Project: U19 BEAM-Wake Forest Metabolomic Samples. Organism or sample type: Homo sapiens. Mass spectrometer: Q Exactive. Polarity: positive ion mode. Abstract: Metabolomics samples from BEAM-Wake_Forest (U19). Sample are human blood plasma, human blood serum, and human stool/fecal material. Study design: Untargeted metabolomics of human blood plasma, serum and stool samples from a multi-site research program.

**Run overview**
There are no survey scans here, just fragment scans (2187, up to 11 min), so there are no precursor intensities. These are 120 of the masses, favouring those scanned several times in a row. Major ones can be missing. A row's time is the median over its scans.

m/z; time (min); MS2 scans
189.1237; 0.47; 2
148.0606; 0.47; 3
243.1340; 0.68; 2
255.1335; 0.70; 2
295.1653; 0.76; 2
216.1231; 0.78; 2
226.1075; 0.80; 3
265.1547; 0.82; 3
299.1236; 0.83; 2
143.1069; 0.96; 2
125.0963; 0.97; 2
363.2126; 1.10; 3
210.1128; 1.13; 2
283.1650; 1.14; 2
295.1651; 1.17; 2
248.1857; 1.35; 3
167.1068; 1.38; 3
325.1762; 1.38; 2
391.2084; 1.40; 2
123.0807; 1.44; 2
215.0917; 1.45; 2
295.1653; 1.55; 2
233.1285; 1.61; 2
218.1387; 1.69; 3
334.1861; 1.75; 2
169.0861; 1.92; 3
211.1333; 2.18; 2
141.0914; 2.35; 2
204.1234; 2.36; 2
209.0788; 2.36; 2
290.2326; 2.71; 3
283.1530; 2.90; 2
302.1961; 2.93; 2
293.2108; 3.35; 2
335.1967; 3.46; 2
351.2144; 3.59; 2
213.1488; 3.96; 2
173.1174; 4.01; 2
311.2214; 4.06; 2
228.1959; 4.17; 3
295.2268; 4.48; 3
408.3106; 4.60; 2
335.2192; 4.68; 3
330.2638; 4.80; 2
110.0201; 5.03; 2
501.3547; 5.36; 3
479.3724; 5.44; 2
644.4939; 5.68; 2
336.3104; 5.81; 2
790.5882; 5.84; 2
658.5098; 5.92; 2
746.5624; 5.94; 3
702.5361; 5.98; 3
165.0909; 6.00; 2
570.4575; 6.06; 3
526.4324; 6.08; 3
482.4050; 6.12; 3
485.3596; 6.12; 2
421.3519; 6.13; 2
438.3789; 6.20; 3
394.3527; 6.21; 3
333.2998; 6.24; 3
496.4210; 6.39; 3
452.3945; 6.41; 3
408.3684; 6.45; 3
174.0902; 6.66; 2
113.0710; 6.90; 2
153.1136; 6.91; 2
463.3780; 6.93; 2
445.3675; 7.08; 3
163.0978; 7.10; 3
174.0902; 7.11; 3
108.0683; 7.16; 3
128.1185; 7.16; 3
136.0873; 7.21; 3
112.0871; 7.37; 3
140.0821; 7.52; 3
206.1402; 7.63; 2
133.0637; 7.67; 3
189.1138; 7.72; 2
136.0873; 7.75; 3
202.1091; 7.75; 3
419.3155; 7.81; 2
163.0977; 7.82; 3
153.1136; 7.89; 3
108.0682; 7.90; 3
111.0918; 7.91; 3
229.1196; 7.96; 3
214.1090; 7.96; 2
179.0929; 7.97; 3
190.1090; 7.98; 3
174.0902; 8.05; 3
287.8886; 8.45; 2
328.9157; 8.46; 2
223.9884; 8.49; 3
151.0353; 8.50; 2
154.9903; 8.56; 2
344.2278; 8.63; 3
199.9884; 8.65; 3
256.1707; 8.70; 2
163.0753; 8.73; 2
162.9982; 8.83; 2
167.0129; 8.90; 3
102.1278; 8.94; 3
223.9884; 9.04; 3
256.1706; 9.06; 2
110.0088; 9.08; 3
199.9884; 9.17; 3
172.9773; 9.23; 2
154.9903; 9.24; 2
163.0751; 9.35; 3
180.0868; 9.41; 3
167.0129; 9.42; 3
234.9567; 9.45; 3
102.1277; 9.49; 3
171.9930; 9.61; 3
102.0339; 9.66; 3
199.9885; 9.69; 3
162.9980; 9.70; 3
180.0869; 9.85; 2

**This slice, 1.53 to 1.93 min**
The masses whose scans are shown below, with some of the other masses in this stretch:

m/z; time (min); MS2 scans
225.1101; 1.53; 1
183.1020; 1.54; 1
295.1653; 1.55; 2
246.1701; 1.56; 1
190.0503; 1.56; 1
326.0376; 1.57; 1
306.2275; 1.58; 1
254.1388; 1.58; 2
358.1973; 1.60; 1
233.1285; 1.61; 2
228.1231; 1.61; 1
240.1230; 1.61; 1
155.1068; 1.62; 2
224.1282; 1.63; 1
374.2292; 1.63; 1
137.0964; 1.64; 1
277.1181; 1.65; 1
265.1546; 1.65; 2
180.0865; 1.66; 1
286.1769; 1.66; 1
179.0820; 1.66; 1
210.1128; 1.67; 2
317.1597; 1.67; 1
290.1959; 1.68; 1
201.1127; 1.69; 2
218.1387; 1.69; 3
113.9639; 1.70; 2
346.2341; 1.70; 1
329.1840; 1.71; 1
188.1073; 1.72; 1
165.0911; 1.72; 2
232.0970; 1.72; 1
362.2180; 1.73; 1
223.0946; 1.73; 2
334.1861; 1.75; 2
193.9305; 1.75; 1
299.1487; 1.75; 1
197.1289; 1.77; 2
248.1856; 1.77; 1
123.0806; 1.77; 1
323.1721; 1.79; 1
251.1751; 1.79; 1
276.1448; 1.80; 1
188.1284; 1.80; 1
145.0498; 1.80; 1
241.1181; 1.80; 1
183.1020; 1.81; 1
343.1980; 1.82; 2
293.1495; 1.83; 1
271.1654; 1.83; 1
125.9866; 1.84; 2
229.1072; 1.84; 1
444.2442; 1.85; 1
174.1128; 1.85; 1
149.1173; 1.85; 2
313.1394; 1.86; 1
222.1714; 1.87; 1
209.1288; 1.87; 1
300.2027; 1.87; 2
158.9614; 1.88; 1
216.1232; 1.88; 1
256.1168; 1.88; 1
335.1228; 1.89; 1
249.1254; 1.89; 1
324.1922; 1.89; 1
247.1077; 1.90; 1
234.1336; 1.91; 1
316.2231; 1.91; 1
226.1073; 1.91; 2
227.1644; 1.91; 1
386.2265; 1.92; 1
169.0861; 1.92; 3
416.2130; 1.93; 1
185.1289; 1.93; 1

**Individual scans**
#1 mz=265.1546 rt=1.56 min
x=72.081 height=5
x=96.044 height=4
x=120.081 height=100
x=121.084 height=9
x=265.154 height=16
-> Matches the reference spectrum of Phenylalanylvaline. Formula C14H20N2O3, ion [M+H]+, structure C(C)(C)C(NC(=O)C(N)Cc1ccccc1)C(=O)O. A positional isomer or stereoisomer could give the same spectrum. Compound class: Carboxylic acids and derivatives.
Peaks:
  265.154 precursor
  120.081 C8H10N+ phenylalanine immonium
  72.081 C4H10N+ valine immonium

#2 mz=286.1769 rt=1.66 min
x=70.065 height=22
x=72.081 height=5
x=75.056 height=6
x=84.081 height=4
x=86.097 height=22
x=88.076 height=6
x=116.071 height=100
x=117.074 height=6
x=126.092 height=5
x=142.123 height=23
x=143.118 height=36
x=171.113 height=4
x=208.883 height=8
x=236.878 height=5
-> Likely formula C13H23N3O4 ([M+H]+, ion C13H24N3O4+). Class: Carboxylic acids and derivatives.
Structure candidates for C13H23N3O4 [M+H]+, most likely first:
  Gly-Ile-Pro, CCC(C)C(NC(=O)CN)C(=O)N1CCCC1C(=O)O (0.46)
  Gly-Leu-Pro, CC(C)CC(NC(=O)CN)C(=O)N1CCCC1C(=O)O (0.04)
  not listed (0.50)
Peaks:
  171.113 C8H15N2O2+ loss of C5H9NO2
  143.118 C7H15N2O+ loss of C6H9NO3
  142.123 C8H16NO+ loss of C5H8N2O3
  126.092 C7H12NO+ loss of C6H12N2O3
  116.071 C5H10NO2+ loss of C8H14N2O2
  88.076 C4H10NO+ loss of C9H14N2O3
  86.097 C5H12N+
  84.081 C5H10N+
  75.056 C2H7N2O+
  72.081 C4H10N+
  70.065 C4H8N+

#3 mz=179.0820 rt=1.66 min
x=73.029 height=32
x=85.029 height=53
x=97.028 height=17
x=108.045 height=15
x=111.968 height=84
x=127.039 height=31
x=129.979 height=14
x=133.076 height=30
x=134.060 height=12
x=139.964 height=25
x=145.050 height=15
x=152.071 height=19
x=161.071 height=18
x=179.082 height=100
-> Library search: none. Formula: undetermined. Mass differences fit H2O to 161.071, HCN to 152.071, CH3NO to 134.060, CH2O2 to 133.076. Small ions: 152.071 C8H10NO2+, 133.076 C8H9N2+, 108.045 C6H6NO+, 97.028 C5H5O2+, 85.029 C4H5O2+, 73.029 C3H5O2+.

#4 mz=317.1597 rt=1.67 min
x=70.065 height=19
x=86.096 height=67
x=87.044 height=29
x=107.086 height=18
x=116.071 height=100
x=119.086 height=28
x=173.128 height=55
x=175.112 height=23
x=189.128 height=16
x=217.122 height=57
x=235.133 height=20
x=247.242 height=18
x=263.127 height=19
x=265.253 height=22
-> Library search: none. Formula: undetermined. Mass differences fit 3 H2O to 263.127. Small ions: 119.086 C9H11+, 116.071 C5H10NO2+, 107.086 C8H11+, 87.044 C4H7O2+, 86.096 C5H12N+, 70.065 C4H8N+. Possible markers: 86.096 (leucine or isoleucine immonium), 70.065 (proline immonium).

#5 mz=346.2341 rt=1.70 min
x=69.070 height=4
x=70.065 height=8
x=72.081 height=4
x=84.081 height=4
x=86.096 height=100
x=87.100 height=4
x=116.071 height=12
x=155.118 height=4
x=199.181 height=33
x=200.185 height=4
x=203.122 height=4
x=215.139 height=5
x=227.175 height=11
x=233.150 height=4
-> Tentatively Leu-Leu-Thr, CC(C)CC(N)C(=O)NC(CC(C)C)C(=O)NC(C(=O)O)C(C)O or a related isomer (C16H31N3O5, [M+H]+).
Peaks:
  233.150 C10H21N2O4+ loss of C6H11NO
  227.175 C12H23N2O2+ loss of C4H9NO3
  215.139 C10H19N2O3+ loss of C6H13NO2
  199.181 C11H23N2O+ loss of C5H9NO4
  155.118 C8H15N2O+ loss of C8H17NO4
  116.071 C5H10NO2+
  86.096 C5H12N+
  84.081 C5H10N+
  72.081 C4H10N+
  70.065 C4H8N+

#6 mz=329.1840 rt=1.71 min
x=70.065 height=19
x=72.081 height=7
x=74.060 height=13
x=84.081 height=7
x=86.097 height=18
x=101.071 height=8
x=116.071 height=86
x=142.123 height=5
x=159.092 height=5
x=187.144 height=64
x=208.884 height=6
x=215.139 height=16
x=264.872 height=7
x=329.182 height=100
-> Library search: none. Formula: undetermined. Small ions: 159.092 C10H11N2+, 142.123 C8H16NO+, 116.071 C5H10NO2+, 101.071 C4H9N2O+, 86.097 C5H12N+, 84.081 C5H10N+, 74.060 C3H8NO+, 72.081 C4H10N+, 70.065 C4H8N+. Possible markers: 86.097 (leucine or isoleucine immonium), 70.065 (proline immonium).

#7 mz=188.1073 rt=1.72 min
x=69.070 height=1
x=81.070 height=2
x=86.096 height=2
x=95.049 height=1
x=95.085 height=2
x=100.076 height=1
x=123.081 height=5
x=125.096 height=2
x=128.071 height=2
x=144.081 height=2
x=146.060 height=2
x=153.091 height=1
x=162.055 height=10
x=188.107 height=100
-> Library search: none. Formula: undetermined. Mass differences fit C3H6 to 146.060. Small ions: 144.081 C10H10N+, 95.085 C7H11+, 95.049 C6H7O+, 81.070 C6H9+, 69.070 C5H9+.

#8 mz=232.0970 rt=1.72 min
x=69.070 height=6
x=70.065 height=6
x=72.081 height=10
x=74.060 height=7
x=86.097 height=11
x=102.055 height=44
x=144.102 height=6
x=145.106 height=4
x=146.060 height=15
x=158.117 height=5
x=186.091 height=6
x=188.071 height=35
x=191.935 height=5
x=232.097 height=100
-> Composition C13H14NO3+; not identified further.
Peaks:
  232.097 precursor
  188.071 C11H10NO2+ loss of C2H4O
  186.091 C12H12NO+ loss of CH2O2
  146.060 C9H8NO+ loss of C4H6O2
  102.055 C4H8NO2+ loss of C9H6O
  74.060 C3H8NO+ loss of C10H6O2
  70.065 C4H8N+ loss of C9H6O3
  69.070 C5H9+ loss of C8H5NO3

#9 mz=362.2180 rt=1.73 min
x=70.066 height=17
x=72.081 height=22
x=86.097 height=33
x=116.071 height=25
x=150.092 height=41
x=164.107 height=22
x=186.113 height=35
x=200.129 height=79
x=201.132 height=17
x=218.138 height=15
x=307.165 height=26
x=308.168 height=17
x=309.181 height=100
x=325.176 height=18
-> Ion formula probably C17H32NO7+. This scan alone may not settle the call.
Peaks:
  218.138 C10H20NO4+ loss of C7H12O3
  200.129 C10H18NO3+ loss of C7H14O4
  186.113 C9H16NO3+ loss of C8H16O4
  164.107 C10H14NO+
  150.092 C9H12NO+
  116.071 C5H10NO2+
  86.097 C5H12N+
  72.081 C4H10N+
  70.066 C4H8N+

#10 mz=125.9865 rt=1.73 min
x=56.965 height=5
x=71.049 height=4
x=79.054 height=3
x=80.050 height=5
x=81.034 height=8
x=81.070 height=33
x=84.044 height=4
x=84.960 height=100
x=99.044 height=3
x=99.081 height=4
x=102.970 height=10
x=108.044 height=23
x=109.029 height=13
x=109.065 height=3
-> Likely calcium adduct ion: CaC3H4NO2+.

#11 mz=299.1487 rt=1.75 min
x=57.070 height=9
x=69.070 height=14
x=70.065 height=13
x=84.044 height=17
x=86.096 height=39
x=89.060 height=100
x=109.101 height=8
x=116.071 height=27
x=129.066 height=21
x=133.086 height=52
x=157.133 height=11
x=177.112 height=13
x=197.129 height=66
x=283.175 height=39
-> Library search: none. Formula: undetermined. Small ions: 157.133 C8H17N2O+, 133.086 C6H13O3+, 129.066 C5H9N2O2+, 116.071 C5H10NO2+, 109.101 C8H13+, 89.060 C4H9O2+, 86.096 C5H12N+, 84.044 C4H6NO+, 70.065 C4H8N+, 69.070 C5H9+, 57.070 C4H9+. Possible markers: 133.086 (polyethylene glycol unit), 89.060 (polyethylene glycol unit), 86.096 (leucine or isoleucine immonium).

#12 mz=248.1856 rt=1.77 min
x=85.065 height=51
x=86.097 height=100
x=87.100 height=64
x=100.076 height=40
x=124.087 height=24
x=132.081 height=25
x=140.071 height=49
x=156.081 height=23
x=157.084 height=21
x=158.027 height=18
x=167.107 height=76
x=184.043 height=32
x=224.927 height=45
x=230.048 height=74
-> Ion formula probably C12H26NO4+.

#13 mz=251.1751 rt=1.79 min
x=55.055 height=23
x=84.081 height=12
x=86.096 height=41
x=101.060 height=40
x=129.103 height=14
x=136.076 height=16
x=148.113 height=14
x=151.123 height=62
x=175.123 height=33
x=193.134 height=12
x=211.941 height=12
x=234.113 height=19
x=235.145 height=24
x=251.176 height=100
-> Ion formula probably C14H23N2O2+. This ion alone may not settle the call.
Peaks:
  251.176 precursor
  235.145 C13H19N2O2+ loss of CH4
  193.134 C11H17N2O+ loss of C3H6O
  175.123 C11H15N2+ loss of C3H8O2
  151.123 C9H15N2+ loss of C5H8O2
  148.113 C10H14N+ loss of C4H9NO2
  136.076 C8H10NO+ loss of C6H13NO
  129.103 C6H13N2O+ loss of C8H10O
  101.060 C5H9O2+ loss of C9H14N2
  86.096 C5H12N+ loss of C9H11NO2
  84.081 C5H10N+ loss of C9H13NO2
  55.055 C4H7+ loss of C10H16N2O2

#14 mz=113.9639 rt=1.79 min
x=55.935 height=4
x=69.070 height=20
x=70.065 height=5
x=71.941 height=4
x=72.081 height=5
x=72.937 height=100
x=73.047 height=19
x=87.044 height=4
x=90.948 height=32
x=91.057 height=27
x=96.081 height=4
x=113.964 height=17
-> Likely iron adduct ion: FeC2H4NO+.

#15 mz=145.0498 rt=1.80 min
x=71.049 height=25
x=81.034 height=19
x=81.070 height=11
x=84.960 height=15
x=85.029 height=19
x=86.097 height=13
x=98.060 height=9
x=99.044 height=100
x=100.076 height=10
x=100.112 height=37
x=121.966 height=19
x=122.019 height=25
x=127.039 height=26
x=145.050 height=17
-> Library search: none. Formula: undetermined. Mass differences fit H2O to 127.039, CH2O2 to 99.044, CH2O2 + H2O to 81.034, C2H2O3 to 71.049. Small ions: 127.039 C6H7O3+, 99.044 C5H7O2+, 85.029 C4H5O2+, 81.034 C5H5O+, 71.049 C4H7O+.

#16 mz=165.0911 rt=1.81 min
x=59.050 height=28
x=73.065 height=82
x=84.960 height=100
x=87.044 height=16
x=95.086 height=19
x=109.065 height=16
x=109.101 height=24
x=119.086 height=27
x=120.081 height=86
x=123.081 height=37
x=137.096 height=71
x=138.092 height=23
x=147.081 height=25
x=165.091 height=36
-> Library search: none. Formula: undetermined. Mass differences fit H2O to 147.081, CO to 137.096, C2H2O to 123.081, CH2O2 to 119.086. Small ions: 137.096 C9H13O+, 123.081 C8H11O+, 120.081 C8H10N+, 119.086 C9H11+, 109.101 C8H13+, 109.065 C7H9O+, 95.086 C7H11+, 87.044 C4H7O2+, 73.065 C4H9O+, 59.050 C3H7O+. Possible markers: 120.081 (phenylalanine immonium).

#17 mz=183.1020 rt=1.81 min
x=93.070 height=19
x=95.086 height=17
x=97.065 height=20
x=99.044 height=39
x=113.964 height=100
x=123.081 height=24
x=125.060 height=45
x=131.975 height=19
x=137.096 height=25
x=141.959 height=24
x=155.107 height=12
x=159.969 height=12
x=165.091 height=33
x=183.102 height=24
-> Likely formula C10H14O3 ([M+H]+, ion C10H15O3+).
Peaks:
  183.102 precursor
  165.091 C10H13O2+ loss of H2O
  155.107 C9H15O2+ loss of CO
  137.096 C9H13O+ loss of CH2O2
  125.060 C7H9O2+ loss of C3H6O
  123.081 C8H11O+ loss of C2H4O2
  99.044 C5H7O2+ loss of C5H8O
  97.065 C6H9O+ loss of C4H6O2
  95.086 C7H11+ loss of C3H4O3
  93.070 C7H9+ loss of C3H6O3

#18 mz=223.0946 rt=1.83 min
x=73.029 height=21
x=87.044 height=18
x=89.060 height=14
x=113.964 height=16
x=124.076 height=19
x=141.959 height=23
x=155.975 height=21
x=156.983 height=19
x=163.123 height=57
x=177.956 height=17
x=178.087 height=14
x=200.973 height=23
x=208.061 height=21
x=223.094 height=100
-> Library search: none. Formula: undetermined. Small ions: 89.060 C4H9O2+, 87.044 C4H7O2+, 73.029 C3H5O2+. Possible markers: 89.060 (polyethylene glycol unit).

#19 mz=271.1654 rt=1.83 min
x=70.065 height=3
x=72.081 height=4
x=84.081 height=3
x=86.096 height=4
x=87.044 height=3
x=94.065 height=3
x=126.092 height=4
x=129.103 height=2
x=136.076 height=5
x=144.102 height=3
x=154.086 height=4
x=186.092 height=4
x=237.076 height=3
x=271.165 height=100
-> Ion formula probably C13H23N2O4+.
Structure candidates for C13H19NO4 [M+NH4]+, most likely first:
  9-Angeloylretronecine N-oxide, CC=C(C)C(=O)OCC1=CC[N+]2([O-])CCC(O)C12 (0.10)
  not listed (0.90)
Peaks:
  271.165 precursor
  186.092 C12H12NO+
  154.086 C8H12NO2+ loss of C5H11NO2
  144.102 C7H14NO2+ loss of C6H9NO2
  136.076 C8H10NO+ loss of C5H13NO3
  129.103 C6H13N2O+ loss of C7H10O3
  126.092 C7H12NO+ loss of C6H11NO3
  94.065 C6H8N+ loss of C7H15NO4
  87.044 C4H7O2+ loss of C9H16N2O2
  86.096 C5H12N+ loss of C8H11NO4
  84.081 C5H10N+ loss of C8H13NO4
  72.081 C4H10N+ loss of C9H13NO4
  70.065 C4H8N+

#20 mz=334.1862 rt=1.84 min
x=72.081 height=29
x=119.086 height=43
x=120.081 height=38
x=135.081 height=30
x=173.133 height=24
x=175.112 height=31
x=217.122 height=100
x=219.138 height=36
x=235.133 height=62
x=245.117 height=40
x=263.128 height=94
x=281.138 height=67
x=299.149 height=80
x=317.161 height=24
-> Composition C15H28NO7+; not identified further.
Peaks:
  317.161 C15H25O7+ loss of NH3
  299.149 C15H23O6+ loss of H2O + NH3
  281.138 C15H21O5+ loss of 2 H2O + NH3
  263.128 C15H19O4+
  245.117 C15H17O3+
  235.133 C14H19O3+
  219.138 C14H19O2+
  217.122 C14H17O2+
  175.112 C12H15O+
  173.133 C13H17+
  135.081 C9H11O+
  119.086 C9H11+

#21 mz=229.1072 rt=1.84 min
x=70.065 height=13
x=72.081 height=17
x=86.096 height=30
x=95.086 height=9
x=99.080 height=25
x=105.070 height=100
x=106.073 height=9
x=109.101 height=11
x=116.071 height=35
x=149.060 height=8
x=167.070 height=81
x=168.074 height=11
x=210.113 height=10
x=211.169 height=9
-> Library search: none. Formula: undetermined. Small ions: 109.101 C8H13+, 105.070 C8H9+, 99.080 C6H11O+, 95.086 C7H11+, 86.096 C5H12N+, 72.081 C4H10N+, 70.065 C4H8N+. Possible markers: 86.096 (leucine or isoleucine immonium).

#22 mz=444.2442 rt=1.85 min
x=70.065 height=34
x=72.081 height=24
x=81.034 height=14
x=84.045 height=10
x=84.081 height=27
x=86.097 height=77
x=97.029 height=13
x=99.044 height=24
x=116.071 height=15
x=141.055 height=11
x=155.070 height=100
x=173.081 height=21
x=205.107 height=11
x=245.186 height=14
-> Composition C18H38NO11+; not identified further. Class: Organooxygen compounds.
Peaks:
  205.107 C9H17O5+
  173.081 C8H13O4+
  155.070 C8H11O3+
  141.055 C7H9O3+
  99.044 C5H7O2+
  97.029 C5H5O2+
  81.034 C5H5O+

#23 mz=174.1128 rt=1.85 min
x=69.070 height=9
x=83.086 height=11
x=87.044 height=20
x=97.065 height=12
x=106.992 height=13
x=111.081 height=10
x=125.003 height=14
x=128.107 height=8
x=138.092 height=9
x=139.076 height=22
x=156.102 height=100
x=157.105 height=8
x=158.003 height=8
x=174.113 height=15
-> Likely formula C8H15NO3 ([M+H]+, ion C8H16NO3+).
Peaks:
  174.113 precursor
  156.102 C8H14NO2+ loss of H2O
  139.076 C8H11O2+ loss of H2O + NH3
  138.092 C8H12NO+ loss of 2 H2O
  128.107 C7H14NO+ loss of CH2O2
  111.081 C7H11O+ loss of CH5NO2
  97.065 C6H9O+ loss of C2H7NO2
  87.044 C4H7O2+ loss of C4H9NO
  83.086 C6H11+ loss of C2H5NO3
  69.070 C5H9+ loss of C3H7NO3

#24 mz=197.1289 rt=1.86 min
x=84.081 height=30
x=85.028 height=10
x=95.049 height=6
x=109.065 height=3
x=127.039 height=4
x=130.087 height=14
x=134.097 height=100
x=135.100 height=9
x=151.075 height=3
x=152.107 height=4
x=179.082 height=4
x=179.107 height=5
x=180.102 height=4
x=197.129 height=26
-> Tentatively alpha-Amino-1H-pyrrole-1-hexanoic acid, NC(CCCCn1cccc1)C(=O)O or a related isomer (C10H16N2O2, [M+H]+). Class: Carboxylic acids and derivatives.
Structure candidates for C10H16N2O2 [M+H]+, most likely first:
  alpha-Amino-1H-pyrrole-1-hexanoic acid, NC(CCCCn1cccc1)C(=O)O (0.35)
  Amyclenomycin, NC1C=CC(CCC(N)C(=O)O)C=C1 (0.03)
  not listed (0.62)
Peaks:
  197.129 precursor
  134.097 C9H12N+ loss of CH5NO2
  130.087 C6H12NO2+ loss of C4H5N
  95.049 C6H7O+ loss of C4H10N2O
  85.028 C4H5O2+ loss of C6H12N2
  84.081 C5H10N+ loss of C5H7NO2

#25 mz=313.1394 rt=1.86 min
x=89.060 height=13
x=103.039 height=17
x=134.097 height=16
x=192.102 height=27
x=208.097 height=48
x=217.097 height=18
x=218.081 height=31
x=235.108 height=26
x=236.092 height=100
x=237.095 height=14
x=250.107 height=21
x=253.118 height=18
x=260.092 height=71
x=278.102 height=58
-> Likely formula C14H20N2O6 ([M+H]+, ion C14H21N2O6+).
Peaks:
  278.102 C14H16NO5+ loss of H2O + NH3
  260.092 C14H14NO4+ loss of 2 H2O + NH3
  253.118 C12H17N2O4+ loss of C2H4O2
  250.107 C13H16NO4+ loss of CH5NO2
  236.092 C12H14NO4+ loss of C2H7NO2
  235.108 C12H15N2O3+ loss of C2H6O3
  218.081 C12H12NO3+
  217.097 C12H13N2O2+
  208.097 C11H14NO3+ loss of C3H7NO3
  192.102 C11H14NO2+ loss of C3H7NO4
  134.097 C9H12N+ loss of C5H9NO6
  103.039 C4H7O3+
  89.060 C4H9O2+

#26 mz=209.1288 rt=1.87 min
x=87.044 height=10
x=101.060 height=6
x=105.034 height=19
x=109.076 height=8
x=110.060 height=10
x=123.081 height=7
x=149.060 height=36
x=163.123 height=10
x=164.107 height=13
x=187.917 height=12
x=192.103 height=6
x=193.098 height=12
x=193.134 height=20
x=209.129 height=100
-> Ion formula probably C11H17N2O2+.
Peaks:
  209.129 precursor
  193.098 C10H13N2O2+ loss of CH4
  192.103 C11H14NO2+ loss of NH3
  164.107 C10H14NO+ loss of CH3NO
  163.123 C10H15N2+ loss of CH2O2
  149.060 C9H9O2+ loss of C2H8N2
  123.081 C8H11O+ loss of C3H6N2O
  110.060 C6H8NO+ loss of C5H9NO
  109.076 C6H9N2+ loss of C5H8O2
  105.034 C7H5O+ loss of C4H12N2O
  101.060 C5H9O2+ loss of C6H8N2
  87.044 C4H7O2+ loss of C7H10N2

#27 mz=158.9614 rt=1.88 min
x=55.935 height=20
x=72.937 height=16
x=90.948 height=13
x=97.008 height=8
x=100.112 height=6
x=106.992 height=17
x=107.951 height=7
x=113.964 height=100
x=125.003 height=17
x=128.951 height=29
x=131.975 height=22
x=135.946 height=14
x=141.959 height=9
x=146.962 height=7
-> Reads as salt cluster ion.

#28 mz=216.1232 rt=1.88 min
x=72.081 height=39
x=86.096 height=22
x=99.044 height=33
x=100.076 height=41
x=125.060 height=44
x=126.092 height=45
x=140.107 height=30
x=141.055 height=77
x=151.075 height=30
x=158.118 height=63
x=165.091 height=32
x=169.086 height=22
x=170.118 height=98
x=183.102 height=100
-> Composition C10H18NO4+; not identified further.
Peaks:
  170.118 C9H16NO2+ loss of CH2O2
  169.086 C9H13O3+ loss of CH5NO
  158.118 C8H16NO2+ loss of C2H2O2
  151.075 C9H11O2+
  141.055 C7H9O3+ loss of C3H9NO
  140.107 C8H14NO+ loss of C2H4O3
  126.092 C7H12NO+ loss of C3H6O3
  125.060 C7H9O2+ loss of C3H9NO2
  100.076 C5H10NO+ loss of C5H8O3
  99.044 C5H7O2+ loss of C5H11NO2
  86.096 C5H12N+ loss of C5H6O4
  72.081 C4H10N+ loss of C6H8O4

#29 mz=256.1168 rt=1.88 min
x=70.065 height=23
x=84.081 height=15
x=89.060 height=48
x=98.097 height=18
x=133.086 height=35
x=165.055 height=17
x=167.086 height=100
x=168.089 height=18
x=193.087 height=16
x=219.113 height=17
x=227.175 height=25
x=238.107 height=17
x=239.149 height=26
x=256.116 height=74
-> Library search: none. Formula: undetermined. Mass differences fit H2O to 238.107, C3H9NO2 to 165.055. Small ions: 133.086 C6H13O3+, 98.097 C6H12N+, 89.060 C4H9O2+, 84.081 C5H10N+, 70.065 C4H8N+. Possible markers: 133.086 (polyethylene glycol unit), 89.060 (polyethylene glycol unit), 84.081 (lysine or pipecolate immonium).

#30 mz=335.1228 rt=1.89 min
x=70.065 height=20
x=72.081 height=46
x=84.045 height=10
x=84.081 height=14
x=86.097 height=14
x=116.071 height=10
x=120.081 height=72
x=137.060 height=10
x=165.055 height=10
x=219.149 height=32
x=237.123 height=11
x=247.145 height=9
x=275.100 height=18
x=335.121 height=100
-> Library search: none. Ranked ion formulas (unconfirmed): C16H19N2O6+, score 0.11. Small ions: 120.081 C8H10N+, 116.071 C5H10NO2+, 86.097 C5H12N+, 84.081 C5H10N+, 84.045 C4H6NO+, 72.081 C4H10N+, 70.065 C4H8N+. Possible markers: 120.081 (phenylalanine immonium), 86.097 (leucine or isoleucine immonium), 84.081 (lysine or pipecolate immonium).

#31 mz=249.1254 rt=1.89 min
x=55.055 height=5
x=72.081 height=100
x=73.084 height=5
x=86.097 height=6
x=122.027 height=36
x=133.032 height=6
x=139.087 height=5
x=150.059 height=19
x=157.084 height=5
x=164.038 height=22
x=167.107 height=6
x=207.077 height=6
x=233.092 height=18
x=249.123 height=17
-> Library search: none. Formula: undetermined. Small ions: 139.087 C7H11N2O+, 86.097 C5H12N+, 72.081 C4H10N+, 55.055 C4H7+.

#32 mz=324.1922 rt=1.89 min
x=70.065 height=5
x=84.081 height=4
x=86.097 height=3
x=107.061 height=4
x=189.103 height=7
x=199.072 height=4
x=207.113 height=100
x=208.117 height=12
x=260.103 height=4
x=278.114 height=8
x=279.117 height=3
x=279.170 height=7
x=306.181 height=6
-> Ion formula probably C16H26N3O4+.
Peaks:
  306.181 C16H24N3O3+ loss of H2O
  279.170 C15H23N2O3+ loss of CH3NO
  207.113 C11H15N2O2+ loss of C5H11NO2
  189.103 C11H13N2O+ loss of C5H13NO3
  70.065 C4H8N+

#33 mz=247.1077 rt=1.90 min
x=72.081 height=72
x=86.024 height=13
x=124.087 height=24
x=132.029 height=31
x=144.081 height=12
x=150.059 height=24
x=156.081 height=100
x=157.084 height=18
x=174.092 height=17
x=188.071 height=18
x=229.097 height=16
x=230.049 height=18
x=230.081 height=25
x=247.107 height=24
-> Likely formula C13H14N2O3 ([M+H]+, ion C13H15N2O3+).
Structure candidates for C13H14N2O3 [M+H]+, most likely first:
  O=C(O)C1Cc2c([nH]c3ccccc23)C(CO)N1 (0.27)
  N-Acetyltryptophan, CC(=O)NC(Cc1c[nH]c2ccccc12)C(=O)O (0.04)
  not listed (0.69)
Peaks:
  247.107 precursor
  230.081 C13H12NO3+ loss of NH3
  229.097 C13H13N2O2+ loss of H2O
  188.071 C11H10NO2+ loss of C2H5NO
  174.092 C11H12NO+ loss of C2H3NO2
  156.081 C11H10N+ loss of C2H5NO3
  144.081 C10H10N+ loss of C3H5NO3
  86.024 C3H4NO2+ loss of C10H11NO
  72.081 C4H10N+ loss of C9H5NO3

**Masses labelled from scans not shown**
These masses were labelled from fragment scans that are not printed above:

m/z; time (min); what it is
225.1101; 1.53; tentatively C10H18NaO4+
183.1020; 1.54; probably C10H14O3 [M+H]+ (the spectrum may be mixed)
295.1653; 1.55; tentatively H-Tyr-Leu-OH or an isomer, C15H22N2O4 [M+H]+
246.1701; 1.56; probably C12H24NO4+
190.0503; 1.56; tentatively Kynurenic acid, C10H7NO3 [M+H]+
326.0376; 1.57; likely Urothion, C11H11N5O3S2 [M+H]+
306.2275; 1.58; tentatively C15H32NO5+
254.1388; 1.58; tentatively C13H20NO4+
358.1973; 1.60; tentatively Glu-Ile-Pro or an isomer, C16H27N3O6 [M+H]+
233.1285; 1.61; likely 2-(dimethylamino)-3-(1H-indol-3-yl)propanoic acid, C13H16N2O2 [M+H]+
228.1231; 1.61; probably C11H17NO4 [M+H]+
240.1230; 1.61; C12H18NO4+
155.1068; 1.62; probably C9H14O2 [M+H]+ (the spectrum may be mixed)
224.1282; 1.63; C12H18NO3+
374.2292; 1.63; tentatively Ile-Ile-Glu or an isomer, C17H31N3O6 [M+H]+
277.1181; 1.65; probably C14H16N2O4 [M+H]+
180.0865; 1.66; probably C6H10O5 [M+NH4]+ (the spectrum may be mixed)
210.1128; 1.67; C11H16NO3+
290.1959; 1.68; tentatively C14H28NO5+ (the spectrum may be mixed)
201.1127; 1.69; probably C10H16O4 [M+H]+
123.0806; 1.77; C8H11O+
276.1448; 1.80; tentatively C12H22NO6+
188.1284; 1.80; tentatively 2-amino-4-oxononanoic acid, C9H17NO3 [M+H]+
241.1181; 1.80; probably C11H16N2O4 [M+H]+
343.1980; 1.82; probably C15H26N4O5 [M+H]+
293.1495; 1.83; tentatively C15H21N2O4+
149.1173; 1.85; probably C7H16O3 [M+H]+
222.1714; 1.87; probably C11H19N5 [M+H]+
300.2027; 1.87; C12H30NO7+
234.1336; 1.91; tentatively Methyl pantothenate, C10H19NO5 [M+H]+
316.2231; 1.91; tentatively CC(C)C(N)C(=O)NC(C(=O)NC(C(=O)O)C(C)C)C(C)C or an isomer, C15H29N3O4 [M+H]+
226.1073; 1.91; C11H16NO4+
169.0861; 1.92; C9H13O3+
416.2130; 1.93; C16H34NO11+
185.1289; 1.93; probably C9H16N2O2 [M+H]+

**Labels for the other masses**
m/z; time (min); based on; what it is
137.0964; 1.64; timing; probably [M+H-H2O]+ of the molecule that gives 155.1068 (C9H14O2)
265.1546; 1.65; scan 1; putatively Phenylalanylvaline, C14H20N2O3 [M+H]+
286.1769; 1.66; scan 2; probably C13H23N3O4 [M+H]+
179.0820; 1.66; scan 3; not assigned
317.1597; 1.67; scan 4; not assigned
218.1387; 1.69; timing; probably [M+NH4]+ of the molecule that gives 201.1127 (C10H16O4)
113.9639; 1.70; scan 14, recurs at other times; probably an iron adduct ion (perhaps background, or a peak's tail)
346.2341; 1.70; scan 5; tentatively Leu-Leu-Thr or an isomer, C16H31N3O5 [M+H]+
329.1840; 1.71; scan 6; not assigned
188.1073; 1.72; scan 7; not assigned
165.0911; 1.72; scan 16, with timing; probably [M+H-2H2O]+ of the molecule that gives 201.1127 (C10H16O4)
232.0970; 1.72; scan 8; C13H14NO3+
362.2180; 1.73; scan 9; tentatively C17H32NO7+
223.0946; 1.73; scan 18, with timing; probably [M+Na]+ of the molecule that gives 201.1127 (C10H16O4)
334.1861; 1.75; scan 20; C15H28NO7+
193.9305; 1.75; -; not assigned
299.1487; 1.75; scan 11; not assigned
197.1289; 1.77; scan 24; tentatively alpha-Amino-1H-pyrrole-1-hexanoic acid or an isomer, C10H16N2O2 [M+H]+
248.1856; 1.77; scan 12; tentatively C12H26NO4+
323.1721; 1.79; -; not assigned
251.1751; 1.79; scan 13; tentatively C14H23N2O2+
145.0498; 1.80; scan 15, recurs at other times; not assigned (perhaps background, or a peak's tail)
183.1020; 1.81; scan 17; probably C10H14O3 [M+H]+
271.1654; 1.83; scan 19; tentatively C13H23N2O4+
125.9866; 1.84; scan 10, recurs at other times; probably a calcium adduct ion (perhaps background, or a peak's tail)
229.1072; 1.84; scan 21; not assigned
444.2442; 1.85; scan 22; C18H38NO11+
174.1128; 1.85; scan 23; probably C8H15NO3 [M+H]+
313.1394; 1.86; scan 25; probably C14H20N2O6 [M+H]+
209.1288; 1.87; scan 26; tentatively C11H17N2O2+
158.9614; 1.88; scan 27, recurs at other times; probably a salt cluster ion (perhaps background, or a peak's tail)
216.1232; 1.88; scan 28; C10H18NO4+
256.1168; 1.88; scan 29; not assigned
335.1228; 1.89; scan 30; not assigned
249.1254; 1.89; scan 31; not assigned
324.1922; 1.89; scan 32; tentatively C16H26N3O4+
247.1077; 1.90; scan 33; probably C13H14N2O3 [M+H]+
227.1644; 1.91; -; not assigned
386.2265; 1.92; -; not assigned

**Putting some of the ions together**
- At 1.62 min, 2 masses probably come from one molecule, C9H14O2: 155.1068 [M+H]+ and 137.0964 [M+H-H2O]+.
- At 1.69 min, 4 masses probably come from one molecule, C10H16O4: 201.1127 [M+H]+, 223.0946 [M+Na]+, 218.1387 [M+NH4]+ and 165.0911 [M+H-2H2O]+.